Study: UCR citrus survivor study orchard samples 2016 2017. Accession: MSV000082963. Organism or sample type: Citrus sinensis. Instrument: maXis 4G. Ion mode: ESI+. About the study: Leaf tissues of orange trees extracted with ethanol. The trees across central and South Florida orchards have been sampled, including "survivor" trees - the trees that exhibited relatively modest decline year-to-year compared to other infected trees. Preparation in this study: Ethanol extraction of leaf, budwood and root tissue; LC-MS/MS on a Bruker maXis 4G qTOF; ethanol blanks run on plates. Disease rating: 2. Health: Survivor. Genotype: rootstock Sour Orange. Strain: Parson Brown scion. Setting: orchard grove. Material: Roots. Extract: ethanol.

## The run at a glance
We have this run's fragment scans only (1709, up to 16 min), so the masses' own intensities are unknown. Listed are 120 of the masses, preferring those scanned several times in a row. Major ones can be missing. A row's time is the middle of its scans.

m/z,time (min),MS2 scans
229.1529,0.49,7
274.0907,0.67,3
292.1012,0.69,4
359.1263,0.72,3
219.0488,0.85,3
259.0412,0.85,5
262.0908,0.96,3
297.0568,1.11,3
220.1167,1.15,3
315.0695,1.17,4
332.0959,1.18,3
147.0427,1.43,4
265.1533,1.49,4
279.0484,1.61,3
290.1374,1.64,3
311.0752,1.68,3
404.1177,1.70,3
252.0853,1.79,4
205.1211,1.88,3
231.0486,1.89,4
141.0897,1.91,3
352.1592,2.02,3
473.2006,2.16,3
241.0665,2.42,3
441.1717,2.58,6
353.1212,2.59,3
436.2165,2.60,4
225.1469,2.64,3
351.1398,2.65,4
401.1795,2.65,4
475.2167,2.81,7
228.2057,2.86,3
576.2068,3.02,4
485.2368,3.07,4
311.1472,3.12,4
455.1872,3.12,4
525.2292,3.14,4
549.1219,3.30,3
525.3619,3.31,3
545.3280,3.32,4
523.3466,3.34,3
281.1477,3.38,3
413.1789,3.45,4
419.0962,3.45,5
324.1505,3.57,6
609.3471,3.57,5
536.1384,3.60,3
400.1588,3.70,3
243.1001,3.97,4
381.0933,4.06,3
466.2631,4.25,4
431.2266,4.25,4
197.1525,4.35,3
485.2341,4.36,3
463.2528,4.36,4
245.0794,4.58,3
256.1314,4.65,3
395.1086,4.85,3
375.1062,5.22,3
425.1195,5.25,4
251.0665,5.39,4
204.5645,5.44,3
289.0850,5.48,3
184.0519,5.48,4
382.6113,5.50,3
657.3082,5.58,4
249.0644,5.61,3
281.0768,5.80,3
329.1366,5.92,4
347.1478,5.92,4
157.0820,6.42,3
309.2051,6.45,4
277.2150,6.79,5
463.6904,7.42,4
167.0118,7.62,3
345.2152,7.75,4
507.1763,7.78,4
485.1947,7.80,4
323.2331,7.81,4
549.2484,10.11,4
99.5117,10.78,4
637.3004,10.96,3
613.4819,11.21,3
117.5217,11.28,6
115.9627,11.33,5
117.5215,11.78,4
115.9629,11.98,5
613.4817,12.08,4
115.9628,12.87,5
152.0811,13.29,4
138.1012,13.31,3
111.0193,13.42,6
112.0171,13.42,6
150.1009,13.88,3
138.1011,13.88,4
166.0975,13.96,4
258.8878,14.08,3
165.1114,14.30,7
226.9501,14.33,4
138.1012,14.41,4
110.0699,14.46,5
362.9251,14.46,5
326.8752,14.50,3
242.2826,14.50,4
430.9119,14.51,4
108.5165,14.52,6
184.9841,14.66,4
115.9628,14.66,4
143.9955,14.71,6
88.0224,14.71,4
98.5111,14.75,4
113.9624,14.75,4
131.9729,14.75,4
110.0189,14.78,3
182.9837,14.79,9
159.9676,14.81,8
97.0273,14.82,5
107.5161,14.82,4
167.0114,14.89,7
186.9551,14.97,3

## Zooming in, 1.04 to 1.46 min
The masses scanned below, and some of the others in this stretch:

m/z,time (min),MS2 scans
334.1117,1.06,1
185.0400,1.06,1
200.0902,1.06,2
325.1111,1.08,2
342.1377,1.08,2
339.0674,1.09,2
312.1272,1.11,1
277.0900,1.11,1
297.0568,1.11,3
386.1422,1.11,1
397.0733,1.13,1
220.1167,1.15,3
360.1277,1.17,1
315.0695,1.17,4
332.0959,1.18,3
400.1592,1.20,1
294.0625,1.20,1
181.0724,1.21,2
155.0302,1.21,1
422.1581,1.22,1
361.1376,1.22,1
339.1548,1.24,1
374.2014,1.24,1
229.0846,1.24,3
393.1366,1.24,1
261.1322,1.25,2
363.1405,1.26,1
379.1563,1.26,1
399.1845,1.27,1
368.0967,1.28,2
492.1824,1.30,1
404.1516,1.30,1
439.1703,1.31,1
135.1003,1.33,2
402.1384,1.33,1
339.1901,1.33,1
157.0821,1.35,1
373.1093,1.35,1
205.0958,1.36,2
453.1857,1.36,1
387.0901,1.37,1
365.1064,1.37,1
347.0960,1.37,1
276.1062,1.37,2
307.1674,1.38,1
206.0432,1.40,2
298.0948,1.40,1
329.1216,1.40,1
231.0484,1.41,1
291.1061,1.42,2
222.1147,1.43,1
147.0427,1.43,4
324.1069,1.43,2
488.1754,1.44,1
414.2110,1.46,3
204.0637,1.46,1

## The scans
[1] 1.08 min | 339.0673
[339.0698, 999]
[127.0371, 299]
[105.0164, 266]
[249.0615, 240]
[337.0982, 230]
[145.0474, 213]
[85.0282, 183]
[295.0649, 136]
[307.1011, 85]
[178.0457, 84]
By mass alone: 85.0282 C4H5O2+. No confident formula. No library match.

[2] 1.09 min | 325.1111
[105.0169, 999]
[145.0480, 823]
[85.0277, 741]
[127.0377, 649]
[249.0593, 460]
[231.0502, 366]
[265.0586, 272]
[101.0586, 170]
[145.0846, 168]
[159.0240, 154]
Ion formula C12H21O10+; adduct and structure open.
Annotated peaks:
  m/z 85.0277 C4H5O2+
  m/z 101.0586 C5H9O2+
  m/z 105.0169 C3H5O4+
  m/z 127.0377 C6H7O3+
  m/z 145.0480 C6H9O4+
  m/z 145.0846 C7H13O3+
  m/z 249.0593 C9H13O8+

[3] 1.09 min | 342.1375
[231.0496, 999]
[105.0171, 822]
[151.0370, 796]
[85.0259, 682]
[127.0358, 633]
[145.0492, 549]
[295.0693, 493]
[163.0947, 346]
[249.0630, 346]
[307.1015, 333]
Best ion formula, uncertain: C12H24NO10+.

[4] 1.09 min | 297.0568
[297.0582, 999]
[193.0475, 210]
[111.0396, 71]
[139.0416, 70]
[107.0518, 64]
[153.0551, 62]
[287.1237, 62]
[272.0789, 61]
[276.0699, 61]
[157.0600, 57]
By mass alone: 157.0600 C6H9N2O3+. No confident formula. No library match.

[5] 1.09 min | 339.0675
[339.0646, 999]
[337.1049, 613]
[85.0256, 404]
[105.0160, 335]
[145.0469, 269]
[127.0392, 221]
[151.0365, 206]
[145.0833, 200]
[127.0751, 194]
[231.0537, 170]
No confident formula. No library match.

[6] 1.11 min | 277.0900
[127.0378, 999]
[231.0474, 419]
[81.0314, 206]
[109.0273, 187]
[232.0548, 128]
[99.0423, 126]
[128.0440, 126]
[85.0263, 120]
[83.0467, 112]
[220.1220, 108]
Best ion formula, uncertain: C11H17O8+.
Annotated peaks:
  m/z 99.0423 C5H7O2+
  m/z 109.0273 C6H5O2+
  m/z 127.0378 C6H7O3+
  m/z 231.0474 C9H11O7+

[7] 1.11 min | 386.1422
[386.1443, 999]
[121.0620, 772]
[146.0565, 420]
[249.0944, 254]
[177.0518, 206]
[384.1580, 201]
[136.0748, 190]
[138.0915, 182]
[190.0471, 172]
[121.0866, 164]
By mass alone: 136.0748 C8H10NO+. Often a marker: 136.0748 (tyrosine immonium); isomers are possible. No confident formula. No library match.

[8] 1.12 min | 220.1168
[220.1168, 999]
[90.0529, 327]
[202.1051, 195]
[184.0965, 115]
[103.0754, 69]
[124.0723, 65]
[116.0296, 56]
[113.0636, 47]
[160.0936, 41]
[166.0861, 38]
Ion formula C9H18NO5+; adduct and structure open.

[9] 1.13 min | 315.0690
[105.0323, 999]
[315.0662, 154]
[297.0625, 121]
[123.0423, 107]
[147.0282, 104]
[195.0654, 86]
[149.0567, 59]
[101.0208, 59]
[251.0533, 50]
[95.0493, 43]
Best ion formula, uncertain: C14H11N4O5+. A better scan would help confirm this.
Annotated peaks:
  m/z 95.0493 C6H7O+
  m/z 105.0323 C7H5O+
  m/z 123.0423 C7H7O2+
  m/z 195.0654 C11H7N4+
  m/z 251.0533 C13H7N4O2+
  m/z 315.0662 C14H11N4O5+ precursor

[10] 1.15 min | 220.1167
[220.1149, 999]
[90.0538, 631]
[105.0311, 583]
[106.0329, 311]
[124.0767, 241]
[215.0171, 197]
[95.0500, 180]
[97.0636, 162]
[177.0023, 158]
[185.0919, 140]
Tentatively pantothenic acid, CC(C)(CO)C(O)C(=O)NCCC(=O)O (C9H17NO5, [M+H]+).

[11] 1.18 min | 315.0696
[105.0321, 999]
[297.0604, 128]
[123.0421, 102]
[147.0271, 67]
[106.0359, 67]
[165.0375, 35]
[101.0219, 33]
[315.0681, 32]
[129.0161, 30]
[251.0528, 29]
Tentatively 2-benzoyloxy-3,4,5-trihydroxyhexanedioic acid, O=C(OC(C(=O)O)C(O)C(O)C(O)C(=O)O)c1ccccc1 (C13H14O9, [M+H]+).
Annotated peaks:
  m/z 105.0321 C7H5O+
  m/z 123.0421 C7H7O2+
  m/z 147.0271 C5H7O5+
  m/z 315.0681 C13H15O9+ precursor
Structure candidates for C13H14O9 [M+H]+, most likely first:
  0.65 2-benzoyloxy-3,4,5-trihydroxyhexanedioic acid, O=C(OC(C(=O)O)C(O)C(O)C(O)C(=O)O)c1ccccc1
  0.35 not listed

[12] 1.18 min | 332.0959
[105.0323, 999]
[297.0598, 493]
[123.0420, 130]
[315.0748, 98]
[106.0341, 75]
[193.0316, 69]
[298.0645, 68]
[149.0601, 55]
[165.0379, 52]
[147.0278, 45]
Elutes with scan 11, and together they fit one molecule, C13H14O9, as [M+H]+ there and [M+NH4]+ here. Tentatively 2-benzoyloxy-3,4,5-trihydroxyhexanedioic acid, O=C(OC(C(=O)O)C(O)C(O)C(O)C(=O)O)c1ccccc1 (C13H14O9, [M+NH4]+). A better scan would help confirm this.
Annotated peaks:
  m/z 105.0323 C7H5O+
  m/z 147.0278 C5H7O5+
  m/z 165.0379 C5H9O6+
Structure candidates for C13H14O9 [M+NH4]+, most likely first:
  0.51 2-benzoyloxy-3,4,5-trihydroxyhexanedioic acid, O=C(OC(C(=O)O)C(O)C(O)C(O)C(=O)O)c1ccccc1
  0.49 not listed

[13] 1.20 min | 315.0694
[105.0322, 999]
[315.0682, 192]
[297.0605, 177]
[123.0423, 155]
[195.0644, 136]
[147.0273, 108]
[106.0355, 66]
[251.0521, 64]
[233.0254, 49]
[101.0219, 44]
Tentatively 2-benzoyloxy-3,4,5-trihydroxyhexanedioic acid, O=C(OC(C(=O)O)C(O)C(O)C(O)C(=O)O)c1ccccc1 (C13H14O9, [M+H]+).
Annotated peaks:
  m/z 101.0219 C4H5O3+
  m/z 105.0322 C7H5O+
  m/z 123.0423 C7H7O2+
  m/z 147.0273 C5H7O5+
  m/z 195.0644 C10H11O4+
  m/z 251.0521 C12H11O6+
  m/z 315.0682 C13H15O9+ precursor
Structure candidates for C13H14O9 [M+H]+, most likely first:
  0.64 2-benzoyloxy-3,4,5-trihydroxyhexanedioic acid, O=C(OC(C(=O)O)C(O)C(O)C(O)C(=O)O)c1ccccc1
  0.36 not listed

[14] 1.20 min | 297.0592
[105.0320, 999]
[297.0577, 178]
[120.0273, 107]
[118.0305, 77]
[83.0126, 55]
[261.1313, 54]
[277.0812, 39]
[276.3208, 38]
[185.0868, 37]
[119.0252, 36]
Best ion formula, uncertain: C13H13O8+. A better scan would help confirm this.
Annotated peaks:
  m/z 83.0126 C4H3O2+
  m/z 105.0320 C7H5O+
  m/z 297.0577 C13H13O8+ precursor

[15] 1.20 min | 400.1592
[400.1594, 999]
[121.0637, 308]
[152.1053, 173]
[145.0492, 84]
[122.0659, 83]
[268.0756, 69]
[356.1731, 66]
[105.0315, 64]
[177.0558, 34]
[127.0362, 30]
By mass alone: 121.0637 C8H9O+. No confident formula. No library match.

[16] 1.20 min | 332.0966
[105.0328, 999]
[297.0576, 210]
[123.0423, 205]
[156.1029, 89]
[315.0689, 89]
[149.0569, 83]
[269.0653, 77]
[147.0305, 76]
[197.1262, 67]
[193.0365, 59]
Elutes with scan 11, and the two masses fit one molecule, C13H14O9, as [M+H]+ there and [M+NH4]+ here. So this ion is probably C13H18NO9+.
Annotated peaks:
  m/z 105.0328 C7H5O+
  m/z 123.0423 C7H7O2+
  m/z 297.0576 C13H13O8+
  m/z 315.0689 C13H15O9+
Structure candidates for C13H14O9 [M+NH4]+, most likely first:
  0.45 2-benzoyloxy-3,4,5-trihydroxyhexanedioic acid, O=C(OC(C(=O)O)C(O)C(O)C(O)C(=O)O)c1ccccc1
  0.04 O=C(OC(C(O)C(=O)O)C(O)C(O)C(=O)O)c1ccccc1 (in silico)
  0.51 not listed

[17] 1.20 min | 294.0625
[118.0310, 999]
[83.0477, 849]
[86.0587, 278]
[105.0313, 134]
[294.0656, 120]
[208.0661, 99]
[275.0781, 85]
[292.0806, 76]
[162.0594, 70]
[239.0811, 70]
Best ion formula, uncertain: C10H16NO7S+.
Annotated peaks:
  m/z 83.0477 C5H7O+
  m/z 86.0587 C4H8NO+
  m/z 118.0310 C4H8NOS+

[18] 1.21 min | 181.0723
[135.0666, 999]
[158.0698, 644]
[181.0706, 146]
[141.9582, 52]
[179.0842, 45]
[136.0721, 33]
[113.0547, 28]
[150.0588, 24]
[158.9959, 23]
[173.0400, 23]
Best ion formula, uncertain: C10H10N2Na+. Another ion of the same compound would help confirm this.

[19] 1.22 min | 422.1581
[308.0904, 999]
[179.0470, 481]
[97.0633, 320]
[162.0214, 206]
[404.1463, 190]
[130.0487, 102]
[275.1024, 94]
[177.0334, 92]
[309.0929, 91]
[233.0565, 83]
Best ion formula, uncertain: C16H28N3O8S+. A better scan would help confirm this.
Annotated peaks:
  m/z 97.0633 C6H9O+
  m/z 130.0487 C5H8NO3+
  m/z 162.0214 C5H8NO3S+
  m/z 233.0565 C8H13N2O4S+
  m/z 404.1463 C16H26N3O7S+

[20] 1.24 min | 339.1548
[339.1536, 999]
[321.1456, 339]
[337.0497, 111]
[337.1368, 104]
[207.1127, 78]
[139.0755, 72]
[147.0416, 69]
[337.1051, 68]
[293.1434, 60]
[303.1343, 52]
Precursor loses 2 H2O to 303.1343, C5H8O4 to 207.1127. No confident formula. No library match.

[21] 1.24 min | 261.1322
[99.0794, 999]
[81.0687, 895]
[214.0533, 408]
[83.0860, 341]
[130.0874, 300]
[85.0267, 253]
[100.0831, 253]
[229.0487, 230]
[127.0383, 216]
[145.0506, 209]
Best ion formula, uncertain: C12H21O6+.

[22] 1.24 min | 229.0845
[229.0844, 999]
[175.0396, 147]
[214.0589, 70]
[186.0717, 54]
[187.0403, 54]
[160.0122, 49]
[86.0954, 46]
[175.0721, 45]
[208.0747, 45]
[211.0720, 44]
By mass alone: 86.0954 C5H12N+. Often a marker: 86.0954 (leucine or isoleucine immonium); isomers are possible. No confident formula. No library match.

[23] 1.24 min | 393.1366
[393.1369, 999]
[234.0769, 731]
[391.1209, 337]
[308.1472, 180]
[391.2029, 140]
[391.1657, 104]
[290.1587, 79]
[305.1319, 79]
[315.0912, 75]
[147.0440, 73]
No confident formula. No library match.

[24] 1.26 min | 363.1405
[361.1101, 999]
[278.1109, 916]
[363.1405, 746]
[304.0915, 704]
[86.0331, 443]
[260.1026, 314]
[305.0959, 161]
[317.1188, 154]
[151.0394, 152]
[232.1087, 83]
Best ion formula, uncertain: C18H18F3N4O+.

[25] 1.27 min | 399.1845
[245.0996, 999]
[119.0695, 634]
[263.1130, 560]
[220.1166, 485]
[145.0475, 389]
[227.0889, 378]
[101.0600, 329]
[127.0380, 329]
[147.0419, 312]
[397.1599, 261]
By mass alone: 127.0380 C6H7O3+, 119.0695 C5H11O3+. No confident formula. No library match.

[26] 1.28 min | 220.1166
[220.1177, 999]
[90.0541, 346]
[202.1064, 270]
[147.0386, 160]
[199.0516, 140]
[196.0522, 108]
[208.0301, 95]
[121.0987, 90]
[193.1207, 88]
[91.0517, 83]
Precursor loses H2O to 202.1064. By mass alone: 90.0541 C3H8NO2+. No confident formula. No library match.

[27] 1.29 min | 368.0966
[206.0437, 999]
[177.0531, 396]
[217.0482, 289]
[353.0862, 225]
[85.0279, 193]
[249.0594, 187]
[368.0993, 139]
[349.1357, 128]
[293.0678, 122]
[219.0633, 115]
C16H18NO9+; most likely C16H17NO9 as [M+H]+. No structure assigned. A better scan would help confirm this.
Annotated peaks:
  m/z 85.0279 C4H5O2+
  m/z 177.0531 C10H9O3+
  m/z 206.0437 C10H8NO4+
  m/z 217.0482 C12H9O4+
  m/z 219.0633 C12H11O4+
  m/z 249.0594 C9H13O8+
Structure candidates for C16H17NO9 [M+H]+, most likely first:
  0.15 Xanthurenate-8-O-glucoside, O=C(O)c1cc(O)c2cccc(OC3OC(CO)C(O)C(O)C3O)c2n1
  0.85 not listed

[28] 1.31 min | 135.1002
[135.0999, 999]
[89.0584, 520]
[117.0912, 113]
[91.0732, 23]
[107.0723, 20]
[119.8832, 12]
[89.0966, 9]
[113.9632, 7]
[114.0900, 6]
Likely 2-(2-Ethoxyethoxy)ethanol, CCOCCOCCO (C6H14O3, [M+H]+). A better scan would help confirm this.
Annotated peaks:
  m/z 89.0584 C4H9O2+
  m/z 135.0999 C6H15O3+ precursor
Structure candidates for C6H14O3 [M+H]+, most likely first:
  0.70 2-(2-Ethoxyethoxy)ethanol, CCOCCOCCO
  0.30 not listed

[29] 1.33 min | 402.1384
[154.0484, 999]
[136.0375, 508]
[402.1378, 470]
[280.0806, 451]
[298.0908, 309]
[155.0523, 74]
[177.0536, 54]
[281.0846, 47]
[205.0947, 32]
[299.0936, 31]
C17H24NO10+; most likely C17H23NO10 as [M+H]+. No structure assigned.
Annotated peaks:
  m/z 136.0375 C7H6NO2+
  m/z 154.0484 C7H8NO3+
  m/z 177.0536 C10H9O3+
  m/z 298.0908 C13H16NO7+
  m/z 402.1378 C17H24NO10+ precursor
Structure candidates for C17H23NO10 [M+H]+, most likely first:
  0.16 CC(C)(OC1OC(COC(=O)c2cc(N)ccc2O)C(O)C(O)C1O)C(=O)O (in silico)
  0.03 CC(CC(=O)O)OC1OC(COC(=O)c2cc(N)ccc2O)C(O)C(O)C1O (in silico)
  0.81 not listed

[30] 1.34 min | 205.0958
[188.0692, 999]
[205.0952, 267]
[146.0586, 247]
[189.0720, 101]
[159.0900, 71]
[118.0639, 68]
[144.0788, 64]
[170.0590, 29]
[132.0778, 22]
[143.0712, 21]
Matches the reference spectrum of Tryptophan. Formula C11H12N2O2, ion [M+H]+, structure NC(Cc1c[nH]c2ccccc12)C(=O)O. Ambiguous: O=C(O)CNCc1c[nH]c2ccccc12 fits too. (Indoles and derivatives).
Annotated peaks:
  m/z 118.0639 C8H8N+
  m/z 144.0788 C10H10N+
  m/z 146.0586 C9H8NO+
  m/z 159.0900 C10H11N2+
  m/z 170.0590 C11H8NO+
  m/z 188.0692 C11H10NO2+
  m/z 205.0952 C11H13N2O2+ precursor

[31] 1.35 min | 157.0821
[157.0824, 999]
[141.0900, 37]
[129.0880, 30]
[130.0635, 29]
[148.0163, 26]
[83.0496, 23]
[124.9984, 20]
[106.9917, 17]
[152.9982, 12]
Appears at about the same time as scan 28, and the two masses fit one molecule, C6H14O3, as [M+H]+ there and [M+Na]+ here. The ion is then C6H14NaO3+.

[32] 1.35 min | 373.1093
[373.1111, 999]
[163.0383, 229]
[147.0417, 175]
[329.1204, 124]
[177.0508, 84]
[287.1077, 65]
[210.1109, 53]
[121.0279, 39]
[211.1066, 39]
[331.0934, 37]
Precursor loses C3H2O3 to 287.1077. No confident formula. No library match.

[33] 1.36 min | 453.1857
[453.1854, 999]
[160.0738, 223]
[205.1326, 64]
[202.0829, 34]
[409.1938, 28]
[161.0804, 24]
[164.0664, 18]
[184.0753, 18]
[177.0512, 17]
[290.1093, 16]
Best ion formula, uncertain: C21H29N2O9+. A better scan would help confirm this.
Annotated peaks:
  m/z 160.0738 C10H10NO+
  m/z 161.0804 C7H13O4+
  m/z 205.1326 C12H17N2O+
  m/z 409.1938 C20H29N2O7+
  m/z 453.1854 C21H29N2O9+ precursor
Structure candidates for C21H28N2O9 [M+H]+, most likely first:
  0.08 CN(C)CCc1c[nH]c2ccc(OC3OC(COC(=O)CC(=O)O)C(O)C(O)C3O)cc12 (in silico)
  0.04 CN(C)CCc1c[nH]c2cccc(OC3OC(COC(=O)CC(=O)O)C(O)C(O)C3O)c12 (in silico)
  0.88 not listed

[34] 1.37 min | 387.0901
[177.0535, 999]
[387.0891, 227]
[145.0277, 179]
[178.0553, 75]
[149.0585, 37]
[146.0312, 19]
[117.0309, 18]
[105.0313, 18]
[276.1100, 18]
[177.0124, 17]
Tentatively O-Feruloylgalactaric acid, COc1cc(C=CC(=O)OC(C(=O)O)C(O)C(O)C(O)C(=O)O)ccc1O (C16H18O11, [M+H]+).
Annotated peaks:
  m/z 145.0277 C9H5O2+
  m/z 177.0535 C10H9O3+
  m/z 387.0891 C16H19O11+ precursor
Structure candidates for C16H18O11 [M+H]+, most likely first:
  0.50 O-Feruloylgalactaric acid, COc1cc(C=CC(=O)OC(C(=O)O)C(O)C(O)C(O)C(=O)O)ccc1O
  0.50 not listed

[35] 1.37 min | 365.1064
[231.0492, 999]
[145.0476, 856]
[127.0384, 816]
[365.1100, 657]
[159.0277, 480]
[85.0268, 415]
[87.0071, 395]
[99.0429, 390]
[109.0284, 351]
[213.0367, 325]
By mass alone: 159.0277 C6H7O5+, 127.0384 C6H7O3+, 87.0071 C3H3O3+. No confident formula. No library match.

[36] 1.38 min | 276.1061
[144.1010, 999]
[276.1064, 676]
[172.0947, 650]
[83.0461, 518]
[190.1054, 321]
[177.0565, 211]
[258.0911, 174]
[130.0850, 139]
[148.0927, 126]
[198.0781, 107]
C11H18NO7+; most likely C11H17NO7 as [M+H]+. No structure assigned.
Annotated peaks:
  m/z 130.0850 C6H12NO2+
  m/z 144.1010 C7H14NO2+
  m/z 172.0947 C8H14NO3+
  m/z 190.1054 C8H16NO4+
  m/z 276.1064 C11H18NO7+ precursor

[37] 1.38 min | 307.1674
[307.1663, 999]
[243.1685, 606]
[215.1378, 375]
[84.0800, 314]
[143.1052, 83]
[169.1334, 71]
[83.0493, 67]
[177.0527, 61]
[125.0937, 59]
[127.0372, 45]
By mass alone: 84.0800 C5H10N+. Often a marker: 84.0800 (lysine or pipecolate immonium); isomers are possible. Tentative formulas, best first: C13H27N2O4S+ 0.09. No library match.

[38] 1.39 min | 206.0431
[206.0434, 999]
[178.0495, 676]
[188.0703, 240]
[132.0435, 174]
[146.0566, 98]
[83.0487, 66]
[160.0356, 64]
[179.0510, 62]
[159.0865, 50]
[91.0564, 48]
Ion formula C10H8NO4+; adduct and structure open. A better scan would help confirm this.

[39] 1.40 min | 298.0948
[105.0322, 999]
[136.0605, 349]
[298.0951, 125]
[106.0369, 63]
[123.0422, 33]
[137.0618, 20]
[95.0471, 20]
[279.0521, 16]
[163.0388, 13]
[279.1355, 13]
Likely 5'-methylthioadenosine, CSCC1OC(n2cnc3c(N)ncnc32)C(O)C1O (C11H15N5O3S, [M+H]+).
Annotated peaks:
  m/z 105.0322 C7H5O+
  m/z 136.0605 C5H6N5+ protonated adenine
  m/z 298.0951 C11H16N5O3S+ precursor
Structure candidates for C11H15N5O3S [M+H]+, most likely first:
  0.77 5'-methylthioadenosine, CSCC1OC(n2cnc3c(N)ncnc32)C(O)C1O
  0.23 not listed

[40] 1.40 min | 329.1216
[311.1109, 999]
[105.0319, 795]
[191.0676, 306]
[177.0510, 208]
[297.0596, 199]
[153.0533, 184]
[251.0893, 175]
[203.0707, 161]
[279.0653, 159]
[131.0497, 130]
Best ion formula, uncertain: C15H21O8+. A better scan would help confirm this.
Annotated peaks:
  m/z 105.0319 C7H5O+
  m/z 153.0533 C8H9O3+
  m/z 251.0893 C13H15O5+
  m/z 311.1109 C15H19O7+

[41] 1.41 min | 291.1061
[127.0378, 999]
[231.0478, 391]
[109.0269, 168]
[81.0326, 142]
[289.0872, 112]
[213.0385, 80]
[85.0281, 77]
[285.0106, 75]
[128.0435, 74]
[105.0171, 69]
Ion formula C12H19O8+; adduct and structure open.
Annotated peaks:
  m/z 81.0326 C5H5O+
  m/z 85.0281 C4H5O2+
  m/z 105.0171 C3H5O4+
  m/z 109.0269 C6H5O2+
  m/z 127.0378 C6H7O3+
  m/z 213.0385 C9H9O6+
  m/z 231.0478 C9H11O7+
Structure candidates for C12H20O9 [M+H-H2O]+, most likely first:
  0.18 CC(C)OC1OC(COC(=O)CC(=O)O)C(O)C(O)C1O (in silico)
  0.82 not listed

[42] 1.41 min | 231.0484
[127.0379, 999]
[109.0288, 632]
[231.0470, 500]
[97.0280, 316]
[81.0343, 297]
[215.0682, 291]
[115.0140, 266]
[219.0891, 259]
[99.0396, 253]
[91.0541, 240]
Best ion formula, uncertain: C9H11O7+.

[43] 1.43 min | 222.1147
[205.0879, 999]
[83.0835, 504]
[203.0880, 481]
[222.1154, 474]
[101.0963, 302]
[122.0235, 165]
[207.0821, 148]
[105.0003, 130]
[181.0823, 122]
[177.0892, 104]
Best ion formula, uncertain: C9H20NO3S+.

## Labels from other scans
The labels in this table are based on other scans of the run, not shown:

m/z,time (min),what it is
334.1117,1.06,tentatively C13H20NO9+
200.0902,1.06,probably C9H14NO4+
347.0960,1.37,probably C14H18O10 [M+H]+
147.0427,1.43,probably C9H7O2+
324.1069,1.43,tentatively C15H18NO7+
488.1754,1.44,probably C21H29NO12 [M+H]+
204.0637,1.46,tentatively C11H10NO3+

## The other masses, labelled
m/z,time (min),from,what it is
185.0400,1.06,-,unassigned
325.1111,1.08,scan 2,C12H21O10+
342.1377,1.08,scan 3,tentatively C12H24NO10+
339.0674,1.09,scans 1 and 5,unassigned
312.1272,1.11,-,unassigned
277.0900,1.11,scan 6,tentatively C11H17O8+
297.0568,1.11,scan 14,tentatively C13H13O8+
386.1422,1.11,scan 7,unassigned
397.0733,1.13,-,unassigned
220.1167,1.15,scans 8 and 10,"tentatively pantothenic acid, C9H17NO5 [M+H]+"
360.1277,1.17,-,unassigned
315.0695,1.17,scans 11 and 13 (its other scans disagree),"tentatively 2-benzoyloxy-3,4,5-trihydroxyhexanedioic acid, C13H14O9 [M+H]+"
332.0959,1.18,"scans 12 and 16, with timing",probably [M+NH4]+ of the molecule that gives 315.0695 (C13H14O9)
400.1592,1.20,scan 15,unassigned
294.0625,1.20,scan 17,tentatively C10H16NO7S+
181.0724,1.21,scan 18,tentatively C10H10N2Na+
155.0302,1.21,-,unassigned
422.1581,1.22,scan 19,tentatively C16H28N3O8S+
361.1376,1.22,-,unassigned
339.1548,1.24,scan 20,unassigned
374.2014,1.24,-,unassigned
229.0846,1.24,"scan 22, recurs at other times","unassigned (perhaps background, or a peak's tail)"
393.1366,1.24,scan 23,unassigned
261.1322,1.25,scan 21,tentatively C12H21O6+
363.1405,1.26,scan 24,tentatively C18H18F3N4O+
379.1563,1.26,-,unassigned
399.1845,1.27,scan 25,unassigned
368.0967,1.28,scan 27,probably C16H17NO9 [M+H]+
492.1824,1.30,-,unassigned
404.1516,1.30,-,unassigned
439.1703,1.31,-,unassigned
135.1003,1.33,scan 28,"likely 2-(2-Ethoxyethoxy)ethanol, C6H14O3 [M+H]+, usually a lab contaminant"
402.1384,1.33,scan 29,probably C17H23NO10 [M+H]+
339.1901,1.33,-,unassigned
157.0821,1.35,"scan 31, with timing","probably [M+Na]+ of the molecule that gives 135.1003 (likely 2-(2-Ethoxyethoxy)ethanol), usually a lab contaminant"
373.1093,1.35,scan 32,unassigned
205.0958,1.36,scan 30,"putatively Tryptophan or an isomer, C11H12N2O2 [M+H]+"
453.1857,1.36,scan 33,tentatively C21H29N2O9+
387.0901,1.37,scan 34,"tentatively O-Feruloylgalactaric acid, C16H18O11 [M+H]+"
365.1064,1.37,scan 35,unassigned
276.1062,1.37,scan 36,probably C11H17NO7 [M+H]+
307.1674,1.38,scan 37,unassigned
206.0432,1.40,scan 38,probably C10H8NO4+
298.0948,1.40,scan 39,"likely 5'-methylthioadenosine, C11H15N5O3S [M+H]+"
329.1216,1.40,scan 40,tentatively C15H21O8+
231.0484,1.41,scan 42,tentatively C9H11O7+
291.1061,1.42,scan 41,C12H19O8+
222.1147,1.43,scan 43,tentatively C9H20NO3S+
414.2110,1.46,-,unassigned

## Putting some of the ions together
- At 1.17 min, 2 masses probably come from one molecule, tentatively 2-benzoyloxy-3,4,5-trihydroxyhexanedioic acid (C13H14O9): 315.0695 [M+H]+ and 332.0959 [M+NH4]+.
- At 1.33 min, 2 masses probably come from one molecule, likely 2-(2-Ethoxyethoxy)ethanol (C6H14O3), usually a lab contaminant: 135.1003 [M+H]+ and 157.0821 [M+Na]+.